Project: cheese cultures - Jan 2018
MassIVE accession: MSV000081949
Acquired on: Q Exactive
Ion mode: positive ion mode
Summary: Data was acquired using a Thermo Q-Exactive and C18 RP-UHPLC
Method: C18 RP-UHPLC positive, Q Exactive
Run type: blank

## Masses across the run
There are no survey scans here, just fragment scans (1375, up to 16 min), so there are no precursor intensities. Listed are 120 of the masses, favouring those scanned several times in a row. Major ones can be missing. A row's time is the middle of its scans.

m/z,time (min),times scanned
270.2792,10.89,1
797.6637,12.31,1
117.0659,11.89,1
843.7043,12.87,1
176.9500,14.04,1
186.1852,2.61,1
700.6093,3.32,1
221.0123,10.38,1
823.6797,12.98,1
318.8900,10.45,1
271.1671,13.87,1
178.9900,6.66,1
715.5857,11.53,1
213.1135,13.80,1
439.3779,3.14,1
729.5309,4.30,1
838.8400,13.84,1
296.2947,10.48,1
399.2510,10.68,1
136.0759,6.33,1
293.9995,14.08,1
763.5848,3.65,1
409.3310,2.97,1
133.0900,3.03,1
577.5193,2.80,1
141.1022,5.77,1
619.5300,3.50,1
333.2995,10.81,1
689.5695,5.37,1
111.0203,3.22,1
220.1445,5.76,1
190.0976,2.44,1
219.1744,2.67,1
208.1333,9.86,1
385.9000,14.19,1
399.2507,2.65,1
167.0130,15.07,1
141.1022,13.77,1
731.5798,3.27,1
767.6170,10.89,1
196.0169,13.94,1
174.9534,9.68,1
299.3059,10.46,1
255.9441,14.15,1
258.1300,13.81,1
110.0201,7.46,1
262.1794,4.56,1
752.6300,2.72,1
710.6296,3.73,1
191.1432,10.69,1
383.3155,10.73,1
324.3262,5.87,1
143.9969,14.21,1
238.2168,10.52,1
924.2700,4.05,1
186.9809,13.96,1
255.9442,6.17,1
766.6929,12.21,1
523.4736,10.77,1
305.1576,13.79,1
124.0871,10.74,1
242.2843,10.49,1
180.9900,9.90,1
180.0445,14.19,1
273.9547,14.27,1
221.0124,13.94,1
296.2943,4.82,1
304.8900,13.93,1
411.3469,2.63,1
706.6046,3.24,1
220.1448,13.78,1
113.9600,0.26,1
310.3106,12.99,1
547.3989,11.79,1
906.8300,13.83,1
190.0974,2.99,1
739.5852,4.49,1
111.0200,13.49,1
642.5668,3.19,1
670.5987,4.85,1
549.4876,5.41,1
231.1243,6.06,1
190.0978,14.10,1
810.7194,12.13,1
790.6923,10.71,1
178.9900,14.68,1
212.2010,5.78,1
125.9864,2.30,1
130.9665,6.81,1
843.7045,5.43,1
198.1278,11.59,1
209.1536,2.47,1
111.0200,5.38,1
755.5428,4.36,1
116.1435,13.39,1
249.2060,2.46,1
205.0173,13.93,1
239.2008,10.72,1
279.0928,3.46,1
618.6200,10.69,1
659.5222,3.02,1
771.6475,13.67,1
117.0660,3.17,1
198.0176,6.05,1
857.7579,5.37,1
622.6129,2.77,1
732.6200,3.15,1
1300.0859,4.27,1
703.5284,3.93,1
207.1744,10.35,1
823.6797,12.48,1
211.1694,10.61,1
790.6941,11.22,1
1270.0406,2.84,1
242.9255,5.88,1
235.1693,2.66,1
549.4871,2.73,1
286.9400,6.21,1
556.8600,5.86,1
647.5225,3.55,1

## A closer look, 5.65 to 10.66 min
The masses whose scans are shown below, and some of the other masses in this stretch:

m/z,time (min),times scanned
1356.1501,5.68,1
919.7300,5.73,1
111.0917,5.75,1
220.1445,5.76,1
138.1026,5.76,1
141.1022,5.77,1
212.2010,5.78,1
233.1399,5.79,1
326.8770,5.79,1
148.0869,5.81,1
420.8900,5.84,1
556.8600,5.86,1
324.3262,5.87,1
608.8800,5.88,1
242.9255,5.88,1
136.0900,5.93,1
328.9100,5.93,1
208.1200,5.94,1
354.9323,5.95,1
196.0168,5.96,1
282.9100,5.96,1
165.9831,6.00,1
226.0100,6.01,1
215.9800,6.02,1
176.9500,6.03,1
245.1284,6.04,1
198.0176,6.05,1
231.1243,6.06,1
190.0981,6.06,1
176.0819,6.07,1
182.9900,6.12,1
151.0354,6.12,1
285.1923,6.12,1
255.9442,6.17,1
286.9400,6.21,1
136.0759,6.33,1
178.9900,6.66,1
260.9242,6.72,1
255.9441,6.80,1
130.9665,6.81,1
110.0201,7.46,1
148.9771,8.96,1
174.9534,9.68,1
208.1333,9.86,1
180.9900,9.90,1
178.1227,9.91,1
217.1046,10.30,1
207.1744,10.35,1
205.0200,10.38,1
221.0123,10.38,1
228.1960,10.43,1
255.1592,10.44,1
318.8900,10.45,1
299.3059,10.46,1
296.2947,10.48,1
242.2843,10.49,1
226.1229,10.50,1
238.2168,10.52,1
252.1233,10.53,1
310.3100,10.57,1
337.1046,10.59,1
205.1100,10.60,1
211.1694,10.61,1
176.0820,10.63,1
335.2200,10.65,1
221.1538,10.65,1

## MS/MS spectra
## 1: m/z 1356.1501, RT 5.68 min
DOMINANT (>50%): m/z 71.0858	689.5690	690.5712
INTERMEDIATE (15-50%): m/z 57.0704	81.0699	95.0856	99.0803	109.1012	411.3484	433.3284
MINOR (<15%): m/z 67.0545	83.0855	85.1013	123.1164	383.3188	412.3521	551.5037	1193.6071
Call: The ion is C82H156NaO12+. Class: Glycerolipids. This ion alone may not settle the call.
Fragment ions: m/z 433.3284 C25H46NaO4+; m/z 411.3484 C25H47O4+; m/z 123.1164 C9H15+; m/z 109.1012 C8H13+; m/z 99.0803 C6H11O+; m/z 95.0856 C7H11+; m/z 85.1013 C6H13+; m/z 83.0855 C6H11+; m/z 81.0699 C6H9+; m/z 71.0858 C5H11+; m/z 67.0545 C5H7+; m/z 57.0704 C4H9+

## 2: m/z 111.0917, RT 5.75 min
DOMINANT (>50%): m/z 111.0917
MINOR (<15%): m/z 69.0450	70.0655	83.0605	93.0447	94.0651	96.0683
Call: The ion is C6H11N2+.
Fragment ions: m/z 111.0917 precursor; m/z 94.0651 C6H8N+; m/z 83.0605 C4H7N2+; m/z 70.0655 C4H8N+; m/z 69.0450 C3H5N2+

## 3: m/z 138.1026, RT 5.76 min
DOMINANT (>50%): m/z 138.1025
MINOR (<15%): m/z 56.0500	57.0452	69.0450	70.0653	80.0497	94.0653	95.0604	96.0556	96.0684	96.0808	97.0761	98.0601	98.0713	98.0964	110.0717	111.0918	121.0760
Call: The ion is C7H12N3+.
Fragment ions: m/z 138.1025 precursor; m/z 121.0760 C7H9N2+; m/z 111.0918 C6H11N2+; m/z 110.0717 C5H8N3+; m/z 98.0964 C6H12N+; m/z 98.0713 C4H8N3+; m/z 97.0761 C5H9N2+; m/z 96.0808 C6H10N+; m/z 96.0556 C4H6N3+; m/z 95.0604 C5H7N2+; m/z 94.0653 C6H8N+; m/z 80.0497 C5H6N+; m/z 70.0653 C4H8N+; m/z 69.0450 C3H5N2+; m/z 57.0452 C2H5N2+; m/z 56.0500 C3H6N+

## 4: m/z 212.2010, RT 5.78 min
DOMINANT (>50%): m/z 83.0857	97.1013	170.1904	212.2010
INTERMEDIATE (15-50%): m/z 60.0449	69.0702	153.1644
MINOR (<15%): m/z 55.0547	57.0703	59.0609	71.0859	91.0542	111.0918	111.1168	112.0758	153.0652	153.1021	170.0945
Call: The ion is C13H26NO+.
Fragment ions: m/z 212.2010 precursor; m/z 170.1904 C11H24N+; m/z 153.1644 C11H21+; m/z 112.0758 C6H10NO+; m/z 111.1168 C8H15+; m/z 97.1013 C7H13+; m/z 91.0542 C7H7+; m/z 83.0857 C6H11+; m/z 71.0859 C5H11+; m/z 69.0702 C5H9+; m/z 60.0449 C2H6NO+; m/z 57.0703 C4H9+; m/z 55.0547 C4H7+

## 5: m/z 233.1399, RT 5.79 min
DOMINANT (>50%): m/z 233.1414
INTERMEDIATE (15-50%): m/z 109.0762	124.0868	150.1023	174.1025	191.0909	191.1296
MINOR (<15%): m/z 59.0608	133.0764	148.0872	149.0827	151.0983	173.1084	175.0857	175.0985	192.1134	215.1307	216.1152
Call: Best ion formula, uncertain: C12H17N4O+.
Fragment ions: m/z 233.1414 precursor; m/z 192.1134 C10H14N3O+; m/z 191.1296 C10H15N4+; m/z 175.0985 C9H11N4+; m/z 175.0857 C10H11N2O+; m/z 174.1025 C10H12N3+; m/z 173.1084 C11H13N2+; m/z 151.0983 C7H11N4+; m/z 150.1023 C8H12N3+; m/z 149.0827 C7H9N4+; m/z 148.0872 C8H10N3+; m/z 133.0764 C8H9N2+; m/z 124.0868 C6H10N3+; m/z 109.0762 C6H9N2+; m/z 59.0608 C2H7N2+

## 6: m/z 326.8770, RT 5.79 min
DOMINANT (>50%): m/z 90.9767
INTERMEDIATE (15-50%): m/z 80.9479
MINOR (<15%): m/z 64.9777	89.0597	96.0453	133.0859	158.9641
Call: Likely inorganic or metal-containing ion.

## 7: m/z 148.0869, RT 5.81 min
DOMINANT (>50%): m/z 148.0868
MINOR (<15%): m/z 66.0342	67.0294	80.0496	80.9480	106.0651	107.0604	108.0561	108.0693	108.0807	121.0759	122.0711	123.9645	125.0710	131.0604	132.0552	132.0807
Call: The ion is C8H10N3+.
Fragment ions: m/z 148.0868 precursor; m/z 132.0552 C7H6N3+; m/z 131.0604 C8H7N2+; m/z 122.0711 C6H8N3+; m/z 121.0759 C7H9N2+; m/z 108.0807 C7H10N+; m/z 108.0561 C5H6N3+; m/z 107.0604 C6H7N2+; m/z 106.0651 C7H8N+; m/z 80.0496 C5H6N+; m/z 67.0294 C3H3N2+; m/z 66.0342 C4H4N+

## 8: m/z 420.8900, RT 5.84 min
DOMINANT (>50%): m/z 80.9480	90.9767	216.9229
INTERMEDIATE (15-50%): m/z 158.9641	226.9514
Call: Likely inorganic or metal-containing ion.

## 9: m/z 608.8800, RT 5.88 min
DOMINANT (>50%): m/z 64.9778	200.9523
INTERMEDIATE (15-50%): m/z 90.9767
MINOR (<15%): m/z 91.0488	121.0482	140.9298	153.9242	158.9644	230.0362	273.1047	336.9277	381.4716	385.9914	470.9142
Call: Likely inorganic or metal-containing ion.

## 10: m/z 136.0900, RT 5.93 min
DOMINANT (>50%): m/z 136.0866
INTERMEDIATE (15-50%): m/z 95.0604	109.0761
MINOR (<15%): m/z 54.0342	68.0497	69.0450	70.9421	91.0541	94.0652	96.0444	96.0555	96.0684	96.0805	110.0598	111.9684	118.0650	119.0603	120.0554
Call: The ion is C7H10N3+.
Fragment ions: m/z 136.0866 precursor; m/z 120.0554 C6H6N3+; m/z 119.0603 C7H7N2+; m/z 109.0761 C6H9N2+; m/z 96.0805 C6H10N+; m/z 96.0555 C4H6N3+; m/z 95.0604 C5H7N2+; m/z 94.0652 C6H8N+; m/z 69.0450 C3H5N2+; m/z 68.0497 C4H6N+; m/z 54.0342 C3H4N+

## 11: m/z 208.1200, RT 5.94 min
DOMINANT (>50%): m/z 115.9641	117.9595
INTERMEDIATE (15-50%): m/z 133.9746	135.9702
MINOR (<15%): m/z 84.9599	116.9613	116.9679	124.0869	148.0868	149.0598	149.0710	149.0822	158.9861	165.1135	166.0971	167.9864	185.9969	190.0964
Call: Low-mass fragments fit 166.0971 C8H12N3O+, 148.0868 C8H10N3+.

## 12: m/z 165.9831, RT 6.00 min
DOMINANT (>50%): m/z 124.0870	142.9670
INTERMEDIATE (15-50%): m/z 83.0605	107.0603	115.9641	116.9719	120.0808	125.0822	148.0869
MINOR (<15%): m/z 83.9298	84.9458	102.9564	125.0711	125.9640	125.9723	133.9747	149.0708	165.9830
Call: Likely inorganic or metal-containing ion. A better scan would help confirm this.

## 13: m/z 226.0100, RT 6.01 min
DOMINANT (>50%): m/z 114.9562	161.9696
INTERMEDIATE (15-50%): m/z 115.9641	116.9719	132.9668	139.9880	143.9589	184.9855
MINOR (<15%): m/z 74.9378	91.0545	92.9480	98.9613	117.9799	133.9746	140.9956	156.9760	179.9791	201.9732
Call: Likely inorganic or metal-containing ion.

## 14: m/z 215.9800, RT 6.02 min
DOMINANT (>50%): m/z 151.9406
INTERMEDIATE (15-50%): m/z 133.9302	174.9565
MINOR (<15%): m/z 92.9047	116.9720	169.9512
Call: Likely inorganic or metal-containing ion.

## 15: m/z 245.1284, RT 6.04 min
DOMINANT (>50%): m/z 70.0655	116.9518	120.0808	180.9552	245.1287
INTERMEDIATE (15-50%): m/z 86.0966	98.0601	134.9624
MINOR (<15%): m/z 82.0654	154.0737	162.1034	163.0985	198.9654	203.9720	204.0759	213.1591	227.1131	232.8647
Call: The ion is C14H17N2O2+. Class: Carboxylic acids and derivatives.
Fragment ions: m/z 245.1287 precursor; m/z 120.0808 C8H10N+; m/z 98.0601 C5H8NO+; m/z 86.0966 C5H12N+; m/z 82.0654 C5H8N+; m/z 70.0655 C4H8N+

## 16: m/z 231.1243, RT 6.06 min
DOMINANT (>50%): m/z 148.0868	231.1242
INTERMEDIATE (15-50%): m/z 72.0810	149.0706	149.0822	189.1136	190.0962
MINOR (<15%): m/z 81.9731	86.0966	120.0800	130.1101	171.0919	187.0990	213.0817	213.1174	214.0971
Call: The ion is C12H15N4O+.
Fragment ions: m/z 231.1242 precursor; m/z 214.0971 C12H12N3O+; m/z 189.1136 C10H13N4+; m/z 171.0919 C11H11N2+; m/z 149.0822 C7H9N4+; m/z 149.0706 C8H9N2O+; m/z 148.0868 C8H10N3+; m/z 120.0800 C8H10N+; m/z 72.0810 C4H10N+

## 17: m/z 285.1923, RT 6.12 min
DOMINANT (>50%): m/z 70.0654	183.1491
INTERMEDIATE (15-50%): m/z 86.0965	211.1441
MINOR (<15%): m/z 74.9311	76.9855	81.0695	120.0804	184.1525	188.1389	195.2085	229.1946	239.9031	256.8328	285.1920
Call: Melanostatin, C13H24N4O3, [M+H]+, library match (level 2). SMILES CC(C)CC(NC(=O)C1CCCN1)C(=O)NCC(N)=O Stereochemistry is not determined. Compound class: Carboxylic acids and derivatives.
Fragment ions: m/z 285.1920 precursor; m/z 211.1441 C11H19N2O2+; m/z 188.1389 C8H18N3O2+; m/z 183.1491 C10H19N2O+; m/z 86.0965 C5H12N+; m/z 70.0654 C4H8N+

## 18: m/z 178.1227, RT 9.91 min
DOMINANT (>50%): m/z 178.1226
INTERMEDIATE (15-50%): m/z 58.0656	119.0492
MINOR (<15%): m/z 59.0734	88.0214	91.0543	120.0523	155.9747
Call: The ion is C11H16NO+. Class: Benzene and substituted derivatives.
Candidates for C11H16NO [M]+, with the chance of each: (3-formylphenyl)methyl-trimethylazanium, C[N+](C)(C)Cc1cccc(C=O)c1 0.28; (2-formylphenyl)methyl-trimethylazanium, C[N+](C)(C)Cc1ccccc1C=O 0.27; trimethyl(phenacyl)azanium, C[N+](C)(C)CC(=O)c1ccccc1 0.16; (4-formylphenyl)methyl-trimethylazanium, C[N+](C)(C)Cc1ccc(C=O)cc1 0.04; not listed 0.25
Fragment ions: m/z 178.1226 precursor; m/z 119.0492 C8H7O+; m/z 91.0543 C7H7+; m/z 58.0656 C3H8N+

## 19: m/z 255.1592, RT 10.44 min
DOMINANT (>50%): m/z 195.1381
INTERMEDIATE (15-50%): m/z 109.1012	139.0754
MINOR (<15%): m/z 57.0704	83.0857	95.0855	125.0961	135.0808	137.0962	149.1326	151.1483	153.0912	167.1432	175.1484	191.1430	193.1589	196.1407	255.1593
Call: Ion C14H23O4+, likely [M+H]+ of C14H22O4; structure open.
Fragment ions: m/z 255.1593 precursor; m/z 195.1381 C12H19O2+; m/z 193.1589 C13H21O+; m/z 167.1432 C11H19O+; m/z 151.1483 C11H19+; m/z 149.1326 C11H17+; m/z 139.0754 C8H11O2+; m/z 137.0962 C9H13O+; m/z 135.0808 C9H11O+; m/z 125.0961 C8H13O+; m/z 109.1012 C8H13+; m/z 95.0855 C7H11+; m/z 57.0704 C4H9+

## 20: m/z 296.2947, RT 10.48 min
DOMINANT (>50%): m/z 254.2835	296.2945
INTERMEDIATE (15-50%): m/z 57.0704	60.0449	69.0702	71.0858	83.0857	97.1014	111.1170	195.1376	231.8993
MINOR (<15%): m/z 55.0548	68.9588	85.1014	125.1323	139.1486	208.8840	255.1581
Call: Best ion formula, uncertain: C19H38NO+.
Fragment ions: m/z 296.2945 precursor; m/z 254.2835 C17H36N+; m/z 139.1486 C10H19+; m/z 125.1323 C9H17+; m/z 111.1170 C8H15+; m/z 97.1014 C7H13+; m/z 85.1014 C6H13+; m/z 83.0857 C6H11+; m/z 71.0858 C5H11+; m/z 69.0702 C5H9+; m/z 60.0449 C2H6NO+; m/z 57.0704 C4H9+; m/z 55.0548 C4H7+

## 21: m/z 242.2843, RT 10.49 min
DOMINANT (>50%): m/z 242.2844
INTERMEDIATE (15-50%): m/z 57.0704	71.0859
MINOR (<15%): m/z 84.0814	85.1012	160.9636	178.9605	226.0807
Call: The ion is C16H36N+. Class: Organonitrogen compounds.
Fragment ions: m/z 242.2844 precursor; m/z 85.1012 C6H13+; m/z 71.0859 C5H11+; m/z 57.0704 C4H9+

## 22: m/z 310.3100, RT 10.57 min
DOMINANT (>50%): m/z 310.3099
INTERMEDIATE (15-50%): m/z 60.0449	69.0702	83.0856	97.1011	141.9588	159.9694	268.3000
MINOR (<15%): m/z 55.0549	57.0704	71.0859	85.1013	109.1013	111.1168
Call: The ion is C20H40NO+.
Fragment ions: m/z 310.3099 precursor; m/z 268.3000 C18H38N+; m/z 111.1168 C8H15+; m/z 109.1013 C8H13+; m/z 97.1011 C7H13+; m/z 85.1013 C6H13+; m/z 83.0856 C6H11+; m/z 71.0859 C5H11+; m/z 69.0702 C5H9+; m/z 60.0449 C2H6NO+; m/z 57.0704 C4H9+; m/z 55.0549 C4H7+

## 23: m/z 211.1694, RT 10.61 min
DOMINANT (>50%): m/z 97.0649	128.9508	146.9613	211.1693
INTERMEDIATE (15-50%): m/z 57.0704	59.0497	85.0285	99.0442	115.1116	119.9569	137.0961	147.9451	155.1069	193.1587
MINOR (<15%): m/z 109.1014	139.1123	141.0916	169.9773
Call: Ion C13H23O2+, likely [M+H]+ of C13H22O2; structure open.
Fragment ions: m/z 211.1693 precursor; m/z 193.1587 C13H21O+; m/z 155.1069 C9H15O2+; m/z 141.0916 C8H13O2+; m/z 139.1123 C9H15O+; m/z 137.0961 C9H13O+; m/z 115.1116 C7H15O+; m/z 109.1014 C8H13+; m/z 99.0442 C5H7O2+; m/z 97.0649 C6H9O+; m/z 85.0285 C4H5O2+; m/z 59.0497 C3H7O+; m/z 57.0704 C4H9+

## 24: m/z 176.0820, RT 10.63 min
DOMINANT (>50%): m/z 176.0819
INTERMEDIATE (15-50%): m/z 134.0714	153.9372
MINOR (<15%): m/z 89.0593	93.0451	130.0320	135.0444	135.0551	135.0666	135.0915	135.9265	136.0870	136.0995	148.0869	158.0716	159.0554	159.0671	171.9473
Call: The ion is C9H10N3O+.
Fragment ions: m/z 176.0819 precursor; m/z 159.0554 C9H7N2O+; m/z 158.0716 C9H8N3+; m/z 148.0869 C8H10N3+; m/z 135.0551 C7H7N2O+; m/z 134.0714 C7H8N3+; m/z 93.0451 C5H5N2+

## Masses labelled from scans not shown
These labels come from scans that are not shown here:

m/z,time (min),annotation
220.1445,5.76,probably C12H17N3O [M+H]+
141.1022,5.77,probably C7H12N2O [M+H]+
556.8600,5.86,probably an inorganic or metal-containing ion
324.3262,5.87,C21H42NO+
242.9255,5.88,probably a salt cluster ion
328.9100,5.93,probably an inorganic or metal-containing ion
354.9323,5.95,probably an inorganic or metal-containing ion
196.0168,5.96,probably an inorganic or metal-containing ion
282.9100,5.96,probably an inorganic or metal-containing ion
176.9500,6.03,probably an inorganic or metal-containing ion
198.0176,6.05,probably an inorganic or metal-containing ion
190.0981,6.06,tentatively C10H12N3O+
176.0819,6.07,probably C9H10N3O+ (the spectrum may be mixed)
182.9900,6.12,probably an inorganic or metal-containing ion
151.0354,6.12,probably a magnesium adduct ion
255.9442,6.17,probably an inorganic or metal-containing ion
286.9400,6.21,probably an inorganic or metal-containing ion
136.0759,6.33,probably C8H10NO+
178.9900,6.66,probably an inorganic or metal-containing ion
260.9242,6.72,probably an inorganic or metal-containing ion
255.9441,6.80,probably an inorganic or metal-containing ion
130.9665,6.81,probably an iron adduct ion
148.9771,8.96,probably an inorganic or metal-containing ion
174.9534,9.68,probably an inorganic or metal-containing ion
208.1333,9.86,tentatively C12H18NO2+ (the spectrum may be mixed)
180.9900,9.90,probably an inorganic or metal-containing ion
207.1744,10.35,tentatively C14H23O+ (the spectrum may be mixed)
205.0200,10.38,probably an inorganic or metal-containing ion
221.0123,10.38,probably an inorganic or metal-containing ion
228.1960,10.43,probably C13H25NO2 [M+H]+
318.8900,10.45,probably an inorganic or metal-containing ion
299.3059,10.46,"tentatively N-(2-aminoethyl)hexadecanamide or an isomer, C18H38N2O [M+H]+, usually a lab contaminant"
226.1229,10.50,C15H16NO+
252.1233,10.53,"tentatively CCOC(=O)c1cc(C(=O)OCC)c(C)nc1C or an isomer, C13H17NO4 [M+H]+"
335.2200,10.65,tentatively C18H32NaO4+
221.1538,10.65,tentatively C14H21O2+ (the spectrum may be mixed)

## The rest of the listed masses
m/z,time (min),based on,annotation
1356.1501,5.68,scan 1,probably C82H156NaO12+
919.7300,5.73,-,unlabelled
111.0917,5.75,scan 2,C6H11N2+
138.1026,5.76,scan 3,C7H12N3+
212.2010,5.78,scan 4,C13H26NO+
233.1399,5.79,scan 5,tentatively C12H17N4O+
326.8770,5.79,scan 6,probably an inorganic or metal-containing ion
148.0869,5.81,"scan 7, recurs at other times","C8H10N3+ (perhaps background, or a peak's tail)"
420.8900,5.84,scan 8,probably an inorganic or metal-containing ion
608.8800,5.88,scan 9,probably an inorganic or metal-containing ion
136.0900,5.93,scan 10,C7H10N3+
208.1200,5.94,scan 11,unlabelled
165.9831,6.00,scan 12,probably an inorganic or metal-containing ion
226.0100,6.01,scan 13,probably an inorganic or metal-containing ion
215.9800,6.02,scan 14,probably an inorganic or metal-containing ion
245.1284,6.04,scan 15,C14H17N2O2+
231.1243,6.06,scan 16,C12H15N4O+
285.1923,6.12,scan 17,"putatively Melanostatin or an isomer, C13H24N4O3 [M+H]+"
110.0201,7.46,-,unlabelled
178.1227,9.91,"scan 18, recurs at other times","C11H16NO+ (perhaps background, or a peak's tail)"
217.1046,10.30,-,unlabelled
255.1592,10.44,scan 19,probably C14H22O4 [M+H]+
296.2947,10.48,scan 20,tentatively C19H38NO+
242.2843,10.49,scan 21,C16H36N+
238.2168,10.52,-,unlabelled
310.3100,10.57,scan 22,C20H40NO+
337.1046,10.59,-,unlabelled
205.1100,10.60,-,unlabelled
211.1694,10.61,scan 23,probably C13H22O2 [M+H]+
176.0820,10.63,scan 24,C9H10N3O+